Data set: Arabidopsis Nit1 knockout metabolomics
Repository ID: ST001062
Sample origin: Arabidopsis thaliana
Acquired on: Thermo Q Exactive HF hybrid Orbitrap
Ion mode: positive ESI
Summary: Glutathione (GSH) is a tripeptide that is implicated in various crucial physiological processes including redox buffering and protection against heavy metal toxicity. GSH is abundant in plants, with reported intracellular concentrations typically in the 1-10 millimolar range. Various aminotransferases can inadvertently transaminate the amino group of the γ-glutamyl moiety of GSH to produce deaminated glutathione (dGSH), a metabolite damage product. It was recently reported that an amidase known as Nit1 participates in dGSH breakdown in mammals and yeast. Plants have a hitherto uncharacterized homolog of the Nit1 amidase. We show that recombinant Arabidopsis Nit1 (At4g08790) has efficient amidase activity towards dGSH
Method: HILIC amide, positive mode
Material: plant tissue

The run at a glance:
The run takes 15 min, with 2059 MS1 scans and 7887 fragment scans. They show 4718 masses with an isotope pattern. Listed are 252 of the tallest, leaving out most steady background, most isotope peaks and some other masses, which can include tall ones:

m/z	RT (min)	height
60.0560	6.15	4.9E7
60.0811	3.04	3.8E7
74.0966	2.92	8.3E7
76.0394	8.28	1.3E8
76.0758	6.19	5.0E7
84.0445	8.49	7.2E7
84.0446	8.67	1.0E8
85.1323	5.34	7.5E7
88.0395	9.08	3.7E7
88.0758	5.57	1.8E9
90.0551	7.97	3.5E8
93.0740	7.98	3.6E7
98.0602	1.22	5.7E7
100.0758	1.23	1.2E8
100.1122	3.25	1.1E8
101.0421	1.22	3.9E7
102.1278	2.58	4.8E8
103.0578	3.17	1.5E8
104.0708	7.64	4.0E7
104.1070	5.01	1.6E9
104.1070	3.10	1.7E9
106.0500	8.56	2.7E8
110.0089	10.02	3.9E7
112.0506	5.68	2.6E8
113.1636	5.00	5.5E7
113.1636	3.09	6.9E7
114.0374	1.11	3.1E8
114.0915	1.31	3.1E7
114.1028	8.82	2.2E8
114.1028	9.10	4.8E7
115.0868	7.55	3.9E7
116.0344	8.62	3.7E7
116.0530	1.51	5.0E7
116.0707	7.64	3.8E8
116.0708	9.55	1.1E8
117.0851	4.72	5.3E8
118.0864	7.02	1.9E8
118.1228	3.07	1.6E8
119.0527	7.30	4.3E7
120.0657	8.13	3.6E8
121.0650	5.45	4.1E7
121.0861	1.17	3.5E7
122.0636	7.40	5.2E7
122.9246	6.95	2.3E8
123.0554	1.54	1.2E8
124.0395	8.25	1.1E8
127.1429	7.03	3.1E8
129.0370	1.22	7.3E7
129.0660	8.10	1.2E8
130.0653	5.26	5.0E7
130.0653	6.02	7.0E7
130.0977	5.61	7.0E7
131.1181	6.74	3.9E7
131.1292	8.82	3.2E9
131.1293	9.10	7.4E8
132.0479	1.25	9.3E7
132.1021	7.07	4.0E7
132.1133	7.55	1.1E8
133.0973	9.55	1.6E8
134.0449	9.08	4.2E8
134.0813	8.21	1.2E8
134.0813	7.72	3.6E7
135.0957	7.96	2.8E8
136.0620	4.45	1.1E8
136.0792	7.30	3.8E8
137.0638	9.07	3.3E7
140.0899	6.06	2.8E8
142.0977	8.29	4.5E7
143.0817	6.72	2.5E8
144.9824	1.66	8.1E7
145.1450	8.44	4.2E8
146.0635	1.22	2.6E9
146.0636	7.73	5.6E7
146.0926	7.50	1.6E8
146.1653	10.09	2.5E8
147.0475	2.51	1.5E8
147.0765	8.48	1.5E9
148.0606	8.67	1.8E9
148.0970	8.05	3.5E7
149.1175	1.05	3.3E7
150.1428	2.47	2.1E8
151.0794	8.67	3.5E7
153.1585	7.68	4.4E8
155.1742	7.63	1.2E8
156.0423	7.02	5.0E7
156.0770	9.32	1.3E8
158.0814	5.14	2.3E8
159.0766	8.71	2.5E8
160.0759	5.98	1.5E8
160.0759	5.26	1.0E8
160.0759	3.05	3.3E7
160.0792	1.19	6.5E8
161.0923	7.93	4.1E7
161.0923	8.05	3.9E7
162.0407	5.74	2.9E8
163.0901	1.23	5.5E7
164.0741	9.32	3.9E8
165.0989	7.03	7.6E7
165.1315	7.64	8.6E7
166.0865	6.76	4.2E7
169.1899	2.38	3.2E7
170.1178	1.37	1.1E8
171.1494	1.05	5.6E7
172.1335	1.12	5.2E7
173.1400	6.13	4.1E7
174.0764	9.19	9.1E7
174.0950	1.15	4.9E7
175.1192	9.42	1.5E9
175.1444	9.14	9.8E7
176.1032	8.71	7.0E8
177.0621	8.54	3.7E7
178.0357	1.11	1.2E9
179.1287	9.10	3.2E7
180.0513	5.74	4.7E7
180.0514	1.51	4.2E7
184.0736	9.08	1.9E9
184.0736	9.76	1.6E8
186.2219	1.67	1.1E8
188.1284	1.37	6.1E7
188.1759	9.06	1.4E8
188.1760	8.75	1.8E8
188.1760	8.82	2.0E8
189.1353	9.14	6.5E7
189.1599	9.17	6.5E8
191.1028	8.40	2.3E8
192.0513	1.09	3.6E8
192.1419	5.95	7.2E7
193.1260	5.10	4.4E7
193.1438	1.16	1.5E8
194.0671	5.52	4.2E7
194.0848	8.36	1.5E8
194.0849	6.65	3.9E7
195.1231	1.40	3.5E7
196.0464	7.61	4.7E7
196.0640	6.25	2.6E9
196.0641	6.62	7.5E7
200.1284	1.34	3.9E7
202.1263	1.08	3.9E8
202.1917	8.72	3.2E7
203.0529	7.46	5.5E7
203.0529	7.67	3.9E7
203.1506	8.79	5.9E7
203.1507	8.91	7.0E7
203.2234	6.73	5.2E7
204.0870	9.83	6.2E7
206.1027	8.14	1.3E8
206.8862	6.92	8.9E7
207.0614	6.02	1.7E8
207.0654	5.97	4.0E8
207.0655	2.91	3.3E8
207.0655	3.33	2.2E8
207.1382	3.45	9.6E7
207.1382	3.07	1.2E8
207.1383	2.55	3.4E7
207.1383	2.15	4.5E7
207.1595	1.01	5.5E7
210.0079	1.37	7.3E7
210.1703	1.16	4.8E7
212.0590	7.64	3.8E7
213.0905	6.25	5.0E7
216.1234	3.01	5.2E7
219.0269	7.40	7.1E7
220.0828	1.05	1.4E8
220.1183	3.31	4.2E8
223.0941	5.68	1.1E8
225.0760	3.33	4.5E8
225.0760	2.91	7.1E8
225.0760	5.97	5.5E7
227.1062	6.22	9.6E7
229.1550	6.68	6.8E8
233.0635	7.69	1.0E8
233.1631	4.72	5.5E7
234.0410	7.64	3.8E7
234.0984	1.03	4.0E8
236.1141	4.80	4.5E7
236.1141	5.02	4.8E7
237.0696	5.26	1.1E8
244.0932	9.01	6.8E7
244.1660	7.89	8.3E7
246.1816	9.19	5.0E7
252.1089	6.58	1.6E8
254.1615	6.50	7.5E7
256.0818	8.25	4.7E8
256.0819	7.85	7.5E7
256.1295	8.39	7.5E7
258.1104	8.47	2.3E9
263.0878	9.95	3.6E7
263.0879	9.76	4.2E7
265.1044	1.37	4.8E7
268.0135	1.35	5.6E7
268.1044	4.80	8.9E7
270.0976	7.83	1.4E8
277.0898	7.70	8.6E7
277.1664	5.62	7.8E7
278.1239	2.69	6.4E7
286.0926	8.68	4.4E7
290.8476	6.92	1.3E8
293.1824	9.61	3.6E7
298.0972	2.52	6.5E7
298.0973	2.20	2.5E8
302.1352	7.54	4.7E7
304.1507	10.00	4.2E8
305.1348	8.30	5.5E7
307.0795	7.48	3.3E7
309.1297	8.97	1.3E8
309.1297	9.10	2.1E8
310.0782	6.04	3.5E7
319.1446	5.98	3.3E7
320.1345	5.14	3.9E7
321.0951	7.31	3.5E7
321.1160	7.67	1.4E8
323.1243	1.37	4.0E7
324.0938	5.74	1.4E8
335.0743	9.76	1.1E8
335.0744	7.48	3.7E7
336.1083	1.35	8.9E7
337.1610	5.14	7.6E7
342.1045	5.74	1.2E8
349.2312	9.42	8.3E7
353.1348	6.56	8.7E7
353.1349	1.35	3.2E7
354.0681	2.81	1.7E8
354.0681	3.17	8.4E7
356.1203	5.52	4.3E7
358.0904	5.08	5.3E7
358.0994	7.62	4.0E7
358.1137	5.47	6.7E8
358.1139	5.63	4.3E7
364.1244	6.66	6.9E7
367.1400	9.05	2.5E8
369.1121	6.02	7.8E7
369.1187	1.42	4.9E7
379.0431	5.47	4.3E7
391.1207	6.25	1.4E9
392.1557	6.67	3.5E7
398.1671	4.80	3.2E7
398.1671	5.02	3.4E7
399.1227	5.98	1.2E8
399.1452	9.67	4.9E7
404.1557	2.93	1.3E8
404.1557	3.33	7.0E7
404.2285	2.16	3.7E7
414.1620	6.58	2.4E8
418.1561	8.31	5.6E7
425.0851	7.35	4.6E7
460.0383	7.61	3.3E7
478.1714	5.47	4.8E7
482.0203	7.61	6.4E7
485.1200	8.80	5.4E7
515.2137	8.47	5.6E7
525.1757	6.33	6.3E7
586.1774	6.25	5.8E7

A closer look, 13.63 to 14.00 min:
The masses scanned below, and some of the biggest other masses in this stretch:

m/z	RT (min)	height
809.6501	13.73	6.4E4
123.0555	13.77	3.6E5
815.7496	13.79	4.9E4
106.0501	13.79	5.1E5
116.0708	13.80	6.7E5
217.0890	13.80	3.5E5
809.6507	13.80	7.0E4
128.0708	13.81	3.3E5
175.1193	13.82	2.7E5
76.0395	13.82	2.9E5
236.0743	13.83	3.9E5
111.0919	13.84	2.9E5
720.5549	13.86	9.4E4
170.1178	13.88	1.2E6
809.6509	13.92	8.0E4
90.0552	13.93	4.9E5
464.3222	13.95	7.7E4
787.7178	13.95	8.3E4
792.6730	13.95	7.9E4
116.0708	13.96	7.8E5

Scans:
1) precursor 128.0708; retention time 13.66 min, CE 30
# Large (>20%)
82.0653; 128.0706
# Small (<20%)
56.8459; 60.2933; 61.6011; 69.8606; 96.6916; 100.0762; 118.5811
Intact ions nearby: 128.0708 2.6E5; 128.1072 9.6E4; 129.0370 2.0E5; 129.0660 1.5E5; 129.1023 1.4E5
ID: Composition C6H10NO2+; not identified further. This scan alone may not settle the call.
Peaks: 128.0706 precursor; 100.0762 C5H10NO+ (CO lost); 82.0653 C5H8N+ (CH2O2 lost)

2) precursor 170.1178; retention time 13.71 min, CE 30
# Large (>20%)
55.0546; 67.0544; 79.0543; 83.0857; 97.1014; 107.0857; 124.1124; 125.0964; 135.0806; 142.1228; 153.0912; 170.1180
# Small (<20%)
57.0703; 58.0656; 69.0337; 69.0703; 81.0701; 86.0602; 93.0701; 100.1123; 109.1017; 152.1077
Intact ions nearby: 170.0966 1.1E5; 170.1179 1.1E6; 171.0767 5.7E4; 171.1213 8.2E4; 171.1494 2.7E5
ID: Composition C9H16NO2+; not identified further.
Peaks: 170.1180 precursor; 153.0912 C9H13O2+ (NH3 lost); 152.1077 C9H14NO+ (H2O lost); 142.1228 C8H16NO+ (CO lost); 135.0806 C9H11O+ (H2O + NH3 lost); 125.0964 C8H13O+ (CH3NO lost); 124.1124 C8H14N+ (CH2O2 lost); 109.1017 C8H13+ (CH3NO2 lost); 107.0857 C8H11+ (CH5NO2 lost); 100.1123 C6H14N+ (C3H2O2 lost); 97.1014 C7H13+ (C2H3NO2 lost); 93.0701 C7H9+ (C2H7NO2 lost); 86.0602 C4H8NO+ (C5H8O lost); 83.0857 C6H11+ (C3H5NO2 lost); 81.0701 C6H9+ (C3H7NO2 lost); 79.0543 C6H7+ (C3H9NO2 lost); 67.0544 C5H7+ (C4H9NO2 lost); 57.0703 C4H9+ (C5H7NO2 lost); 55.0546 C4H7+ (C5H9NO2 lost)

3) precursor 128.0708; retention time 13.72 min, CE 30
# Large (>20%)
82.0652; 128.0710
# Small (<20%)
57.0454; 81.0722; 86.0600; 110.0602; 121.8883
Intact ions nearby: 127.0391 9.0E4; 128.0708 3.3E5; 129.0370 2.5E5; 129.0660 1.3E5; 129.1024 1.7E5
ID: Composition C6H10NO2+; not identified further.
Peaks: 128.0710 precursor; 110.0602 C6H8NO+ (H2O lost); 86.0600 C4H8NO+ (C2H2O lost); 82.0652 C5H8N+ (CH2O2 lost)

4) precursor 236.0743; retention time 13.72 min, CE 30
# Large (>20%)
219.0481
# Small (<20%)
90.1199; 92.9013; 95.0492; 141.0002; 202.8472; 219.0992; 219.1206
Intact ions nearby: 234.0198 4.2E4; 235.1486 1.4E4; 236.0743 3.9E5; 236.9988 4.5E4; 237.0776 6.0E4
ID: C12H10O2S, seen as [M+NH4]+; assigned to Diphenylsulfone, O=S(=O)(c1ccccc1)c1ccccc1. Likely class: Benzene and substituted derivatives.
Structure candidates for C12H10O2S [M+NH4]+, most likely first: Diphenylsulfone, O=S(=O)(c1ccccc1)c1ccccc1: 0.92; not listed: 0.08
Peaks: 219.0481 C12H11O2S+ (NH3 lost); 141.0002 C6H5O2S+ (C6H9N lost); 95.0492 C6H7O+ (C6H7NOS lost)

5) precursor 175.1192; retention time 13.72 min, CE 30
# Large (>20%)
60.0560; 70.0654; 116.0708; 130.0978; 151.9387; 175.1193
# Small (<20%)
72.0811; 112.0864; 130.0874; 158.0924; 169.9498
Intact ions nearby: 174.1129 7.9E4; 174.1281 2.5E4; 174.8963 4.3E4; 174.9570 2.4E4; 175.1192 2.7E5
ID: Level 2: Arginine | C6H14N4O2 | [M+H]+ | NC(N)=NCCCC(N)C(=O)O. Belongs to Carboxylic acids and derivatives.
Peaks: 175.1193 precursor; 158.0924 C6H12N3O2+ (NH3 lost); 130.0978 C5H12N3O+ (CH3NO lost); 116.0708 C5H10NO2+ (CH5N3 lost); 112.0864 C5H10N3+ (CH5NO2 lost); 72.0811 C4H10N+ (C2H5N3O2 lost); 70.0654 C4H8N+ (C2H7N3O2 lost)

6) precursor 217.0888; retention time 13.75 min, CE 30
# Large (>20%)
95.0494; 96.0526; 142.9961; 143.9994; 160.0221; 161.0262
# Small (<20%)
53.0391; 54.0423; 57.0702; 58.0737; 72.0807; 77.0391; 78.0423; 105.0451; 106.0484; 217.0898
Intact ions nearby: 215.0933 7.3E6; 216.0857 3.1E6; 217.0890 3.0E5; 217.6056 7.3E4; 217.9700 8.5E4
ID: Likely magnesium adduct ion: MgC4H16N3O4Na+.

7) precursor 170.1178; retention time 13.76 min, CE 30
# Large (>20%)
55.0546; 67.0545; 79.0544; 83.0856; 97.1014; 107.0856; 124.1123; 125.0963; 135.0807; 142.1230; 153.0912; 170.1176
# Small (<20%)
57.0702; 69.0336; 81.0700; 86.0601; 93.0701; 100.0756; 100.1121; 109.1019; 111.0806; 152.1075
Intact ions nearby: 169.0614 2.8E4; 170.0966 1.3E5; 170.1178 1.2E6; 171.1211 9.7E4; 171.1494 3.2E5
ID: Composition C9H16NO2+; not identified further.
Peaks: 170.1176 precursor; 153.0912 C9H13O2+ (NH3 lost); 152.1075 C9H14NO+ (H2O lost); 142.1230 C8H16NO+ (CO lost); 135.0807 C9H11O+ (H2O + NH3 lost); 125.0963 C8H13O+ (CH3NO lost); 124.1123 C8H14N+ (CH2O2 lost); 111.0806 C7H11O+ (C2H5NO lost); 109.1019 C8H13+ (CH3NO2 lost); 107.0856 C8H11+ (CH5NO2 lost); 100.1121 C6H14N+ (C3H2O2 lost); 100.0756 C5H10NO+ (C4H6O lost); 97.1014 C7H13+ (C2H3NO2 lost); 93.0701 C7H9+ (C2H7NO2 lost); 86.0601 C4H8NO+ (C5H8O lost); 83.0856 C6H11+ (C3H5NO2 lost); 81.0700 C6H9+ (C3H7NO2 lost); 79.0544 C6H7+ (C3H9NO2 lost); 69.0336 C4H5O+ (C5H11NO lost); 67.0545 C5H7+ (C4H9NO2 lost); 57.0702 C4H9+ (C5H7NO2 lost); 55.0546 C4H7+ (C5H9NO2 lost)

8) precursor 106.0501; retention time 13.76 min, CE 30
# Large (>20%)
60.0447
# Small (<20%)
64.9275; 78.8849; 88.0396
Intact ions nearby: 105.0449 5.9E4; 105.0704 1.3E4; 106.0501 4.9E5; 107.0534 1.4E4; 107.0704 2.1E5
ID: [M+H]+ of C3H7NO3; best candidate, uncertain: SERINE, NC(CO)C(=O)O. Likely class: Carboxylic acids and derivatives.
Structure candidates for C3H7NO3 [M+H]+, most likely first: SERINE, NC(CO)C(=O)O: 0.62; not listed: 0.38
Peaks: 88.0396 C3H6NO2+ (H2O lost); 60.0447 C2H6NO+ (CH2O2 lost)

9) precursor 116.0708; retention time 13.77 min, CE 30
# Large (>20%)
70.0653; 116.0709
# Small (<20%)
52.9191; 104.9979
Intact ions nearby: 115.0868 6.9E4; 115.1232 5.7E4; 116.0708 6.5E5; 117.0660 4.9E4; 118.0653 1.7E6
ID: Composition C5H10NO2+; not identified further. Likely class: Carboxylic acids and derivatives. May be an in-source fragment.
Peaks: 116.0709 precursor; 70.0653 C4H8N+ (CH2O2 lost)

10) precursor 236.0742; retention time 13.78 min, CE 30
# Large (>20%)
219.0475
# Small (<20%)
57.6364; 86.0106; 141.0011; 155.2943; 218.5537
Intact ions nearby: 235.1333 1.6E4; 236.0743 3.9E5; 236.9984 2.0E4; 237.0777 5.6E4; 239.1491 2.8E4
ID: Composition C12H14NO2S+; not identified further.
Peaks: 219.0475 C12H11O2S+ (NH3 lost); 141.0011 C6H5O2S+ (C6H9N lost)

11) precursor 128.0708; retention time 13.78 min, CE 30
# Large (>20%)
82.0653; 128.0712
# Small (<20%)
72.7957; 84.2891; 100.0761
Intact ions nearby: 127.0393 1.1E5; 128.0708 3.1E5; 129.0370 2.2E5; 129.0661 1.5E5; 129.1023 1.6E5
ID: Ion C6H10NO2+, likely [M+H]+ of C6H9NO2; structure open. This scan alone may not settle the call.
Peaks: 128.0712 precursor; 100.0761 C5H10NO+ (CO lost); 82.0653 C5H8N+ (CH2O2 lost)

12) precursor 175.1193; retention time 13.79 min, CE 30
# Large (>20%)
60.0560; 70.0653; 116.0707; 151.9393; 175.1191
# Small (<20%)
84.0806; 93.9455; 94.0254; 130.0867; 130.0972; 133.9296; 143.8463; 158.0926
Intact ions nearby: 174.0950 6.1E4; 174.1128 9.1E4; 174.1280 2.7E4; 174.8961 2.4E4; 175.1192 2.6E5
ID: Arginine, C6H14N4O2, [M+H]+, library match (level 2). SMILES C(N)(N)=NCCCC(N)C(=O)O. Belongs to Organic acids and derivatives > Carboxylic acids and derivatives.
Peaks: 175.1191 precursor; 158.0926 C6H12N3O2+ (NH3 lost); 130.0972 C5H12N3O+ (CH3NO lost); 116.0707 C5H10NO2+ (CH5N3 lost); 70.0653 C4H8N+ (C2H7N3O2 lost)

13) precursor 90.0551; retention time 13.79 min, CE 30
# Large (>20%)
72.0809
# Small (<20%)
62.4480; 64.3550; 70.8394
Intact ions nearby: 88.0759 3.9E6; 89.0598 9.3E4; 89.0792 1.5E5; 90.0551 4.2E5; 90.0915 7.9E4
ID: Composition C3H8NO2+; not identified further. This scan alone may not settle the call. Some main peaks are unassigned, so the spectrum may be mixed.

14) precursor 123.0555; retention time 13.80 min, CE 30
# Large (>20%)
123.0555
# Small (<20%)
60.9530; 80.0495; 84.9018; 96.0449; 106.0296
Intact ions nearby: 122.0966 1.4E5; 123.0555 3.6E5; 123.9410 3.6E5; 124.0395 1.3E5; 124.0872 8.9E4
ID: C6H6N2O, seen as [M+H]+; assigned to Nicotinamide, NC(=O)c1cccnc1. Likely class: Pyridines and derivatives.
Structure candidates for C6H6N2O [M+H]+, most likely first: Nicotinamide, NC(=O)c1cccnc1: 0.90; not listed: 0.10
Peaks: 123.0555 precursor; 106.0296 C6H4NO+ (NH3 lost); 96.0449 C5H6NO+ (HCN lost); 80.0495 C5H6N+ (HNCO lost)

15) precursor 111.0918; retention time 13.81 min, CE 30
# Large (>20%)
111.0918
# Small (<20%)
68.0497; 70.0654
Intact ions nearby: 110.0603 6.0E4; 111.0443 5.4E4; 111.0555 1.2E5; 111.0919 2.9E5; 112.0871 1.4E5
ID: Composition C6H11N2+; not identified further.
Peaks: 111.0918 precursor; 70.0654 C4H8N+ (C2H3N lost); 68.0497 C4H6N+ (C2H5N lost)

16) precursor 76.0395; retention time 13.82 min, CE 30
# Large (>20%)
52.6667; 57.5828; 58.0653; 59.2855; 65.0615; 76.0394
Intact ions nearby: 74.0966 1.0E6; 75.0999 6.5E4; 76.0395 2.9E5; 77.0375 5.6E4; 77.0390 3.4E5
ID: Composition C2H6NO2+; not identified further. This scan alone may not settle the call. Some main peaks are unassigned, so the spectrum may be mixed.

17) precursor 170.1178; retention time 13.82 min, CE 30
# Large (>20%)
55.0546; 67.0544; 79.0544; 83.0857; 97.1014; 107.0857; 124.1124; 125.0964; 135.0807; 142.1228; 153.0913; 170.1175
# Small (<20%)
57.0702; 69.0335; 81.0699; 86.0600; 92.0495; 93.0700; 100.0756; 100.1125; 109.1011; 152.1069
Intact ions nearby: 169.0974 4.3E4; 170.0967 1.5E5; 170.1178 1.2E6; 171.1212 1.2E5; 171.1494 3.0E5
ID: Composition C9H16NO2+; not identified further.
Peaks: 170.1175 precursor; 153.0913 C9H13O2+ (NH3 lost); 152.1069 C9H14NO+ (H2O lost); 142.1228 C8H16NO+ (CO lost); 135.0807 C9H11O+ (H2O + NH3 lost); 125.0964 C8H13O+ (CH3NO lost); 124.1124 C8H14N+ (CH2O2 lost); 109.1011 C8H13+ (CH3NO2 lost); 107.0857 C8H11+ (CH5NO2 lost); 100.1125 C6H14N+ (C3H2O2 lost); 100.0756 C5H10NO+ (C4H6O lost); 97.1014 C7H13+ (C2H3NO2 lost); 93.0700 C7H9+ (C2H7NO2 lost); 92.0495 C6H6N+; 86.0600 C4H8NO+ (C5H8O lost); 83.0857 C6H11+ (C3H5NO2 lost); 81.0699 C6H9+ (C3H7NO2 lost); 79.0544 C6H7+ (C3H9NO2 lost); 69.0335 C4H5O+ (C5H11NO lost); 67.0544 C5H7+ (C4H9NO2 lost); 57.0702 C4H9+ (C5H7NO2 lost); 55.0546 C4H7+ (C5H9NO2 lost)

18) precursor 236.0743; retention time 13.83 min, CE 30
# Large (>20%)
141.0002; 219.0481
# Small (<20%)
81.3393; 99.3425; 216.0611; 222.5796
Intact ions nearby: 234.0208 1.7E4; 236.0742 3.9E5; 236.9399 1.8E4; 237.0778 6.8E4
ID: Composition C12H14NO2S+; not identified further.
Peaks: 219.0481 C12H11O2S+ (NH3 lost); 141.0002 C6H5O2S+ (C6H9N lost)

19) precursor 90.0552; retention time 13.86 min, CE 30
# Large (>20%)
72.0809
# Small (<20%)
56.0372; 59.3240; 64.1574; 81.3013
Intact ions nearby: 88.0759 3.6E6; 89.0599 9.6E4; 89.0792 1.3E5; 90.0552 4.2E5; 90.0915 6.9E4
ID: Composition C3H8NO2+; not identified further. This scan alone may not settle the call. Some main peaks are unassigned, so the spectrum may be mixed.

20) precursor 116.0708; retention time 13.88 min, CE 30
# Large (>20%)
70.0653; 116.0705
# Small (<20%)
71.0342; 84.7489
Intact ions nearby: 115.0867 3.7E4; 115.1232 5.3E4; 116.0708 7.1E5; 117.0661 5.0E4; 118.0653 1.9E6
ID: Ion C5H10NO2+, likely [M+H]+ of C5H9NO2; structure open. Likely class: Carboxylic acids and derivatives. This scan alone may not settle the call.
Structure candidates for C5H9NO2 [M+H]+, most likely first: Proline, O=C(O)C1CCCN1: 0.32; not listed: 0.68
Peaks: 116.0705 precursor; 70.0653 C4H8N+ (CH2O2 lost)

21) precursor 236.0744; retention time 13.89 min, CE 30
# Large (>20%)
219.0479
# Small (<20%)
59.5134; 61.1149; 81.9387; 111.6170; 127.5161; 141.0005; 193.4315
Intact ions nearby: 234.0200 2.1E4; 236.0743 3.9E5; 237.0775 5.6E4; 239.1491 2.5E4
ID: Composition C12H14NO2S+; not identified further.
Peaks: 219.0479 C12H11O2S+ (NH3 lost); 141.0005 C6H5O2S+ (C6H9N lost)

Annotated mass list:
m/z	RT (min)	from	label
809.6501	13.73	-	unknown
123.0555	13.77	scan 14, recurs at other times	Nicotinamide, C6H6N2O [M+H]+ (perhaps background, or a peak's tail)
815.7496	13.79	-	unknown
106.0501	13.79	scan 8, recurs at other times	tentatively SERINE, C3H7NO3 [M+H]+ (perhaps background, or a peak's tail)
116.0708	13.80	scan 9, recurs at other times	C5H10NO2+ (perhaps background, or a peak's tail)
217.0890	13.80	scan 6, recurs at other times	probably a magnesium adduct ion (perhaps background, or a peak's tail)
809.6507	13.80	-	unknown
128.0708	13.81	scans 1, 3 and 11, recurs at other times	probably C6H9NO2 [M+H]+ (perhaps background, or a peak's tail)
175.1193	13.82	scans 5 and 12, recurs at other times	putatively Arginine, C6H14N4O2 [M+H]+ (perhaps background, or a peak's tail)
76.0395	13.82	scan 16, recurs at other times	probably C2H6NO2+ (the spectrum may be mixed) (perhaps background, or a peak's tail)
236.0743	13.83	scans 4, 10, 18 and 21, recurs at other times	Diphenylsulfone, C12H10O2S [M+NH4]+, usually a lab contaminant (perhaps background, or a peak's tail)
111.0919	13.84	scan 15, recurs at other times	C6H11N2+ (perhaps background, or a peak's tail)
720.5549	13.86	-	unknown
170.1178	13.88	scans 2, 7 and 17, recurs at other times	C9H16NO2+ (perhaps background, or a peak's tail)
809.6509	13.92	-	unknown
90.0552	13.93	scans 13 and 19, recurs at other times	probably C3H8NO2+ (the spectrum may be mixed) (perhaps background, or a peak's tail)
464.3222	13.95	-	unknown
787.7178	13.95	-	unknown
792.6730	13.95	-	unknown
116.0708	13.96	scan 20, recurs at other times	probably C5H9NO2 [M+H]+ (perhaps background, or a peak's tail)